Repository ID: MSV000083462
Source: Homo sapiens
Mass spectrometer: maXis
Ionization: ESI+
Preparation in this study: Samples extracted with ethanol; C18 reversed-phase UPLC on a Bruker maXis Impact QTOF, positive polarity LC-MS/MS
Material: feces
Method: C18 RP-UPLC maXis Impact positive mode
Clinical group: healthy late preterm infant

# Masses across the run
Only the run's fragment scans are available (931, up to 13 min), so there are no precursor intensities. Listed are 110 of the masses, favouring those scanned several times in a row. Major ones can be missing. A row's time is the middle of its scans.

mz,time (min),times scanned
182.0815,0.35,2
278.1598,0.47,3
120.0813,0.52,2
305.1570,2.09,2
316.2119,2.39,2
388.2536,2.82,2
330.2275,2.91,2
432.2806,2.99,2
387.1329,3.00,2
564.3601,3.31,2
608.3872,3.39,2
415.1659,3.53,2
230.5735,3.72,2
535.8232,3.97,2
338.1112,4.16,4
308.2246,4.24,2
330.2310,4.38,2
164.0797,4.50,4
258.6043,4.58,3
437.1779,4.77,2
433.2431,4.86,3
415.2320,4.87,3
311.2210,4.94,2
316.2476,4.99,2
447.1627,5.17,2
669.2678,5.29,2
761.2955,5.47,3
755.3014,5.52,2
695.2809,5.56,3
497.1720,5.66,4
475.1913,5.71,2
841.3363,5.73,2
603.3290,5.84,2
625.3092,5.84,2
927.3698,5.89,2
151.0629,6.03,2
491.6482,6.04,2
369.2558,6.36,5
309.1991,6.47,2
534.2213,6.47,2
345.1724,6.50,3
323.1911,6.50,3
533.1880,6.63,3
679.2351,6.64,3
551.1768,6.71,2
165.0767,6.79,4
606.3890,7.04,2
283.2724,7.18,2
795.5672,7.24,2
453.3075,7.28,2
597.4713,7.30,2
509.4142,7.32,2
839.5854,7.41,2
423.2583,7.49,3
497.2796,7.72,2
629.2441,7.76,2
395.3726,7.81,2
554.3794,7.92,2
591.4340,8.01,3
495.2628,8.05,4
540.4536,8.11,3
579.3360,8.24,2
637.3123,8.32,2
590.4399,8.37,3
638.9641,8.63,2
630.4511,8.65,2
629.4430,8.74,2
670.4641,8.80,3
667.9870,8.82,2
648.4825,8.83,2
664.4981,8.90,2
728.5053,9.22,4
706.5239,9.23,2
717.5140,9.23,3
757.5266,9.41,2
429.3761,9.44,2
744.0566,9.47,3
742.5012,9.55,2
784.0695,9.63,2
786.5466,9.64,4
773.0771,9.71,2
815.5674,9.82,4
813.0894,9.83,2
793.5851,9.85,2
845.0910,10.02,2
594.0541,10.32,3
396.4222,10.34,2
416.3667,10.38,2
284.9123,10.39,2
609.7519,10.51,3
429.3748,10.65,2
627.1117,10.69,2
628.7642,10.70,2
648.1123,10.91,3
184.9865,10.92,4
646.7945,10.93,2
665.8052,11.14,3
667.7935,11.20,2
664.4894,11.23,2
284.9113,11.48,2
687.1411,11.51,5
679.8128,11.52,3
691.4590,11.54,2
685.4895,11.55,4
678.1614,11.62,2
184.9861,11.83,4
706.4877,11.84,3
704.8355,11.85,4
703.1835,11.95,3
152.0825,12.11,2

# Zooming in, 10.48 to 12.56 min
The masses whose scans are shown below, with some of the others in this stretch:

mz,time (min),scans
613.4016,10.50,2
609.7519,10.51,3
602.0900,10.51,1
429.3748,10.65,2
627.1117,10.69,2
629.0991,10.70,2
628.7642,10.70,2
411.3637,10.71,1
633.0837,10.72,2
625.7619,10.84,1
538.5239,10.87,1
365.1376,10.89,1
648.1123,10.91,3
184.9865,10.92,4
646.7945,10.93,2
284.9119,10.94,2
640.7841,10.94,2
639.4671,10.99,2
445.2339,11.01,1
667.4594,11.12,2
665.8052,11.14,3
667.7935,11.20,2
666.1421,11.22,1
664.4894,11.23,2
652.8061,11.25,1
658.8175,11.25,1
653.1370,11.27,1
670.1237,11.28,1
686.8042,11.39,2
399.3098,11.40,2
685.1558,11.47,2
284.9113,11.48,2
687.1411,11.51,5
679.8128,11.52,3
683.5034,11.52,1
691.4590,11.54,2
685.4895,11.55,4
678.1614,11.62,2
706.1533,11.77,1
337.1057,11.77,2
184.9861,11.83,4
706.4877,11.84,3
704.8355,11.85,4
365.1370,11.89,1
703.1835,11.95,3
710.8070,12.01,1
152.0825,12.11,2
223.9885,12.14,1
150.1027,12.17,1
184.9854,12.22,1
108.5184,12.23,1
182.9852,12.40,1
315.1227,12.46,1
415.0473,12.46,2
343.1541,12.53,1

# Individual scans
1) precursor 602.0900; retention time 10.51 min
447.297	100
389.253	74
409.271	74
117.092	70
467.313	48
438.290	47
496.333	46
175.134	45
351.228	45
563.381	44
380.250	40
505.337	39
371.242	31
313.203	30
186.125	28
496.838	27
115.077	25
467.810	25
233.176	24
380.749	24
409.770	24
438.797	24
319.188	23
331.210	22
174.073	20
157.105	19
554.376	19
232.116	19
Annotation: Fragments with one fitting formula: 117.092 C6H13O2+, 115.077 C6H11O2+.

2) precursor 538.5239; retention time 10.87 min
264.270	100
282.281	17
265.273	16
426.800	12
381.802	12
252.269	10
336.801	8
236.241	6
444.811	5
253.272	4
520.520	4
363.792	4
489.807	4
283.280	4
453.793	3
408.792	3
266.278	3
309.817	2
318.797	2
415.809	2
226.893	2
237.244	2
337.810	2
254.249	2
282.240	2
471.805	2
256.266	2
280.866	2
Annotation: Tentatively the lipid Cer 34:1;O2 (C34H67NO3, [M+H]+). A better scan would help confirm this. Estimated probability 0.69.

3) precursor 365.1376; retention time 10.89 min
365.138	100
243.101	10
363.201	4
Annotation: Best ion formula, uncertain: C20H22NaO5+. A better scan would help confirm this. Estimated probability 0.76.

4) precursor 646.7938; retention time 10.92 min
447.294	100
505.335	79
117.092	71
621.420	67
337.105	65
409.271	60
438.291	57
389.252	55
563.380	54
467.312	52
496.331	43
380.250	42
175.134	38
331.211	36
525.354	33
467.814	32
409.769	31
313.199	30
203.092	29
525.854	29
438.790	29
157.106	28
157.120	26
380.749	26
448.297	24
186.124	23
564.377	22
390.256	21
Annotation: Fragments with one fitting formula: 117.092 C6H13O2+.

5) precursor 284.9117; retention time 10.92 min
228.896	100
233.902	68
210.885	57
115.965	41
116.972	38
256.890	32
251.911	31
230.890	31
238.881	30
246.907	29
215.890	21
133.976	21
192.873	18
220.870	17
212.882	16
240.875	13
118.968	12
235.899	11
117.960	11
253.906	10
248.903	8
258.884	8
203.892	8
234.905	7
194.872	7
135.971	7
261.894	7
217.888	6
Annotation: Reads as inorganic or metal-containing ion. Estimated probability 0.80.

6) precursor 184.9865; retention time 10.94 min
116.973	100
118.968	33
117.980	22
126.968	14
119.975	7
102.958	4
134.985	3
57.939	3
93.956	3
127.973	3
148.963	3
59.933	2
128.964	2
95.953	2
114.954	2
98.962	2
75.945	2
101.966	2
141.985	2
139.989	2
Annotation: Reads as inorganic or metal-containing ion. Estimated probability 0.80.

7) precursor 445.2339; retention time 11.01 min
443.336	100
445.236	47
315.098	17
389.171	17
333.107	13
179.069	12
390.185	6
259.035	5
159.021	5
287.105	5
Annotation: Peaks explained: 389.171 C16H31NaO7P+, 333.107 C12H23NaO7P+, 315.098 C12H21NaO6P+, 259.035 C8H13NaO6P+, 179.069 C8H12NaO3+. Best ion formula, uncertain: C20H39NaO7P+.

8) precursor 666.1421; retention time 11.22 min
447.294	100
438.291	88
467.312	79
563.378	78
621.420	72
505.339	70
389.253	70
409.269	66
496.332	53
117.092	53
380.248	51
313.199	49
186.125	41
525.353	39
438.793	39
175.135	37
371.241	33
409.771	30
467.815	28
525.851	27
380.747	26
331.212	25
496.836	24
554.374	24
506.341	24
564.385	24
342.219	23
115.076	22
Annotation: Fragments with one fitting formula: 117.092 C6H13O2+.

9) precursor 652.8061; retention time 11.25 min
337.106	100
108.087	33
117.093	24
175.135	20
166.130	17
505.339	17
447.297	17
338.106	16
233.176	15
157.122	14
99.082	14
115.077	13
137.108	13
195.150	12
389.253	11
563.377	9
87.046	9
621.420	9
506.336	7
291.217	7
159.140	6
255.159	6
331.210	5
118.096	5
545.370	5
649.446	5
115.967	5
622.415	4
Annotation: Fragments with one fitting formula: 159.140 C9H19O2+, 137.108 C8H13N2+.

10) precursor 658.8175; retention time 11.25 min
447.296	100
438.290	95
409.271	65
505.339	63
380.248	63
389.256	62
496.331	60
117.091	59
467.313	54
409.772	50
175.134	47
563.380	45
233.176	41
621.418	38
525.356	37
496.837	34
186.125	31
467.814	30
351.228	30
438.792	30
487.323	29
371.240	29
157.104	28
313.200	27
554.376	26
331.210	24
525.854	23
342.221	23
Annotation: Unassigned.

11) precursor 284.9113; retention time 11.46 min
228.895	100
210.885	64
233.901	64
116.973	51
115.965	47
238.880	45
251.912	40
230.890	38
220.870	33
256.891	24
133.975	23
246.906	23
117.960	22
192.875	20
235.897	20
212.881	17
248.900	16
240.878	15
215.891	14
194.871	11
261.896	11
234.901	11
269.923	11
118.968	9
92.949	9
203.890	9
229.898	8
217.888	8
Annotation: Reads as inorganic or metal-containing ion. Estimated probability 0.80.

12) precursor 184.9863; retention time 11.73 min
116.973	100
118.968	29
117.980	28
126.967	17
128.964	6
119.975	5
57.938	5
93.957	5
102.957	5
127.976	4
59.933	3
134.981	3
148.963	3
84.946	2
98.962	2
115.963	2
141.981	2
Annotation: Reads as inorganic or metal-containing ion. Estimated probability 0.80.

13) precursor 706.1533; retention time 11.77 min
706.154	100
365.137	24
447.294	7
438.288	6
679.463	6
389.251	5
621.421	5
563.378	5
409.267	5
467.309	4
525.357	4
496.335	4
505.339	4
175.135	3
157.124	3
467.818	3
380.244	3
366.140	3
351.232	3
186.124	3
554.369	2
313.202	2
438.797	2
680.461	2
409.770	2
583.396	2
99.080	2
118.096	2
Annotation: Fragments with one fitting formula: 157.124 C9H17O2+.

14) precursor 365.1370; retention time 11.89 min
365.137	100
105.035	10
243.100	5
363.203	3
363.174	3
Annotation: Best ion formula, uncertain: C20H22NaO5+. A better scan would help confirm this. Estimated probability 0.88.
Candidates for C20H22O5 [M+Na]+, with the chance of each: Di(propylene glycol) dibenzoate, CC(COCC(C)OC(=O)c1ccccc1)OC(=O)c1ccccc1, p=0.34; 3-(2-benzoyloxypropoxy)propyl benzoate, CC(COCCCOC(=O)c1ccccc1)OC(=O)c1ccccc1, p=0.04; 2-(2-benzoyloxypropoxy)propyl benzoate, CC(COC(=O)c1ccccc1)OCC(C)OC(=O)c1ccccc1, p=0.04; not listed, p=0.58

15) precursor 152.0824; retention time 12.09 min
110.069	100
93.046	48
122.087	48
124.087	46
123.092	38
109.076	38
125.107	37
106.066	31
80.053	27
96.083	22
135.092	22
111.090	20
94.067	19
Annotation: The ion is C7H10N3O+. A better scan would help confirm this. Some main peaks are unassigned, so the spectrum may be mixed.

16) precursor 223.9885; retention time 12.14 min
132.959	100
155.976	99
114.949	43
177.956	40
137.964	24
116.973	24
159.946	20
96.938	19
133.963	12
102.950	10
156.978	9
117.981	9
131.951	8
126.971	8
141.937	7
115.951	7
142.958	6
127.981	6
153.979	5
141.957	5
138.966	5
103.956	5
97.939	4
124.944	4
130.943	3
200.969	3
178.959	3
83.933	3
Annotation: Reads as inorganic or metal-containing ion. Estimated probability 0.80.

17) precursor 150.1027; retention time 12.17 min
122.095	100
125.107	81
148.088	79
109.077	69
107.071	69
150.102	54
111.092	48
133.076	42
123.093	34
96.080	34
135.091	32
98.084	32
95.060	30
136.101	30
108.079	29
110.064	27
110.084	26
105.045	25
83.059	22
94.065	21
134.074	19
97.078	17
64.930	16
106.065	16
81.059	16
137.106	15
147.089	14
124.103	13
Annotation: Fragments: 111.092 C6H11N2+, 109.077 C6H9N2+. Best ion formula, uncertain: C8H12N3+.

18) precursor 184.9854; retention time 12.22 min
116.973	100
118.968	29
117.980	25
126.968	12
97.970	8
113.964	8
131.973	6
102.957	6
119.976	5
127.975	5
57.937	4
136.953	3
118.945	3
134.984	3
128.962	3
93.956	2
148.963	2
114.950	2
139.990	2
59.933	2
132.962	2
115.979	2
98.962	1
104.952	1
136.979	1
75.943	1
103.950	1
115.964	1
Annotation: Reads as inorganic or metal-containing ion. Estimated probability 0.80.

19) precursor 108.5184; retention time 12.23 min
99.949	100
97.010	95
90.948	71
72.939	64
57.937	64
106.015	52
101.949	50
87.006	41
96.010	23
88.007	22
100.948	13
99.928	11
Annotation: Reads as inorganic or metal-containing ion. A better scan would help confirm this. Estimated probability 0.78.

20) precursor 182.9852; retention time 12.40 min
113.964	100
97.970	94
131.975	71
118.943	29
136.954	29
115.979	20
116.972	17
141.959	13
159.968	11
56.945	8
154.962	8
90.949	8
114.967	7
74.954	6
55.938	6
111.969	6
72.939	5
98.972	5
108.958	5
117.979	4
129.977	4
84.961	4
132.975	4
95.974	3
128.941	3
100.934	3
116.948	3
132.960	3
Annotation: Reads as inorganic or metal-containing ion. Estimated probability 0.80.

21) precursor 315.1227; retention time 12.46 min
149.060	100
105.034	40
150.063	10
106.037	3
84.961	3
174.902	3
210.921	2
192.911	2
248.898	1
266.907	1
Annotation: Peaks explained: 149.060 C9H9O2+, 105.034 C7H5O+. [M+H]+ of C18H18O5; probably Diethylene glycol dibenzoate, O=C(OCCOCCOC(=O)c1ccccc1)c1ccccc1 or a near isomer. Estimated probability 0.89.
Candidates for C18H18O5 [M+H]+, with the chance of each: Diethylene glycol dibenzoate, O=C(OCCOCCOC(=O)c1ccccc1)c1ccccc1, p=0.42; not listed, p=0.58

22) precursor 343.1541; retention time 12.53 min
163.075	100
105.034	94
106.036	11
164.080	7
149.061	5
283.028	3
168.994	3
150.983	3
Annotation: Fragments: 163.075 C10H11O2+, 105.034 C7H5O+. [M+H]+ of C20H22O5; best candidate, uncertain: Di(propylene glycol) dibenzoate, CC(COCC(C)OC(=O)c1ccccc1)OC(=O)c1ccccc1. Estimated probability 0.61. Likely class: Benzene and substituted derivatives.
Candidates for C20H22O5 [M+H]+, with the chance of each: Di(propylene glycol) dibenzoate, CC(COCC(C)OC(=O)c1ccccc1)OC(=O)c1ccccc1, p=0.61; 2-(2-benzoyloxypropoxy)propyl benzoate, CC(COC(=O)c1ccccc1)OCC(C)OC(=O)c1ccccc1, p=0.11; 3-(3-benzoyloxypropoxy)propyl benzoate, O=C(OCCCOCCCOC(=O)c1ccccc1)c1ccccc1, p=0.10; 2-(1-benzoyloxypropan-2-yloxy)propyl benzoate, CC(COC(=O)c1ccccc1)OC(C)COC(=O)c1ccccc1, p=0.09; not listed, p=0.09

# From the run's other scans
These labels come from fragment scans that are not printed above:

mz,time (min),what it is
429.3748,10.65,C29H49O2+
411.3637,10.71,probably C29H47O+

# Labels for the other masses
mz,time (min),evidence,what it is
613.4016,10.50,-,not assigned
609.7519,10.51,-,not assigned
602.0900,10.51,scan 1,not assigned
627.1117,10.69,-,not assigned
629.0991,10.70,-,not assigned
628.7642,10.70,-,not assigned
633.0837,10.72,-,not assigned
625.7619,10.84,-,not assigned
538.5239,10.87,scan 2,"tentatively Cer 34:1;O2, C34H67NO3 [M+H]+"
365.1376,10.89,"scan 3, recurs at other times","tentatively C20H22NaO5+ (perhaps background, or a peak's tail)"
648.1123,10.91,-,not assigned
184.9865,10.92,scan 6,probably an inorganic or metal-containing ion
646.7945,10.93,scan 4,not assigned
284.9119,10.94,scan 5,probably an inorganic or metal-containing ion
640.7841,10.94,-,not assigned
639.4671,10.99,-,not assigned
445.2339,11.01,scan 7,tentatively C20H39NaO7P+
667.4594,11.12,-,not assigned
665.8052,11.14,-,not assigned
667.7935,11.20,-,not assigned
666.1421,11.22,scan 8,not assigned
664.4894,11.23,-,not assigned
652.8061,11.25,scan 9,not assigned
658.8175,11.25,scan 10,not assigned
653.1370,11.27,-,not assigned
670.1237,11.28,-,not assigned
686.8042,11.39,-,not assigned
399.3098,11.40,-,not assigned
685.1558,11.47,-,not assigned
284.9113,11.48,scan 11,probably an inorganic or metal-containing ion
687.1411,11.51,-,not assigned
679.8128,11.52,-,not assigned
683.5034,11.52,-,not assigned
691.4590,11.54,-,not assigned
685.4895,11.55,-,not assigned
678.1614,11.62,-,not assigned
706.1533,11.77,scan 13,not assigned
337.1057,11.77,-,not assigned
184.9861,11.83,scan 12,probably an inorganic or metal-containing ion
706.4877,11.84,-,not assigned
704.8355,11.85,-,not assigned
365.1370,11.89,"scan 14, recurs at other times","tentatively C20H22NaO5+ (perhaps background, or a peak's tail)"
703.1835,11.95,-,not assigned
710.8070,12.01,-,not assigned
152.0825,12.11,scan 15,probably C7H10N3O+ (the spectrum may be mixed)
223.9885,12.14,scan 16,probably an inorganic or metal-containing ion
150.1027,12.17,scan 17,tentatively C8H12N3+
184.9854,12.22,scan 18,probably an inorganic or metal-containing ion
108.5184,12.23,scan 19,probably an inorganic or metal-containing ion
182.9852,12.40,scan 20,probably an inorganic or metal-containing ion
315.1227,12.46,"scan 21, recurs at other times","likely Diethylene glycol dibenzoate or an isomer, C18H18O5 [M+H]+, usually a lab contaminant (perhaps background, or a peak's tail)"
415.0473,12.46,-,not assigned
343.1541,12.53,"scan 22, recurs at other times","tentatively Di(propylene glycol) dibenzoate, C20H22O5 [M+H]+, usually a lab contaminant (perhaps background, or a peak's tail)"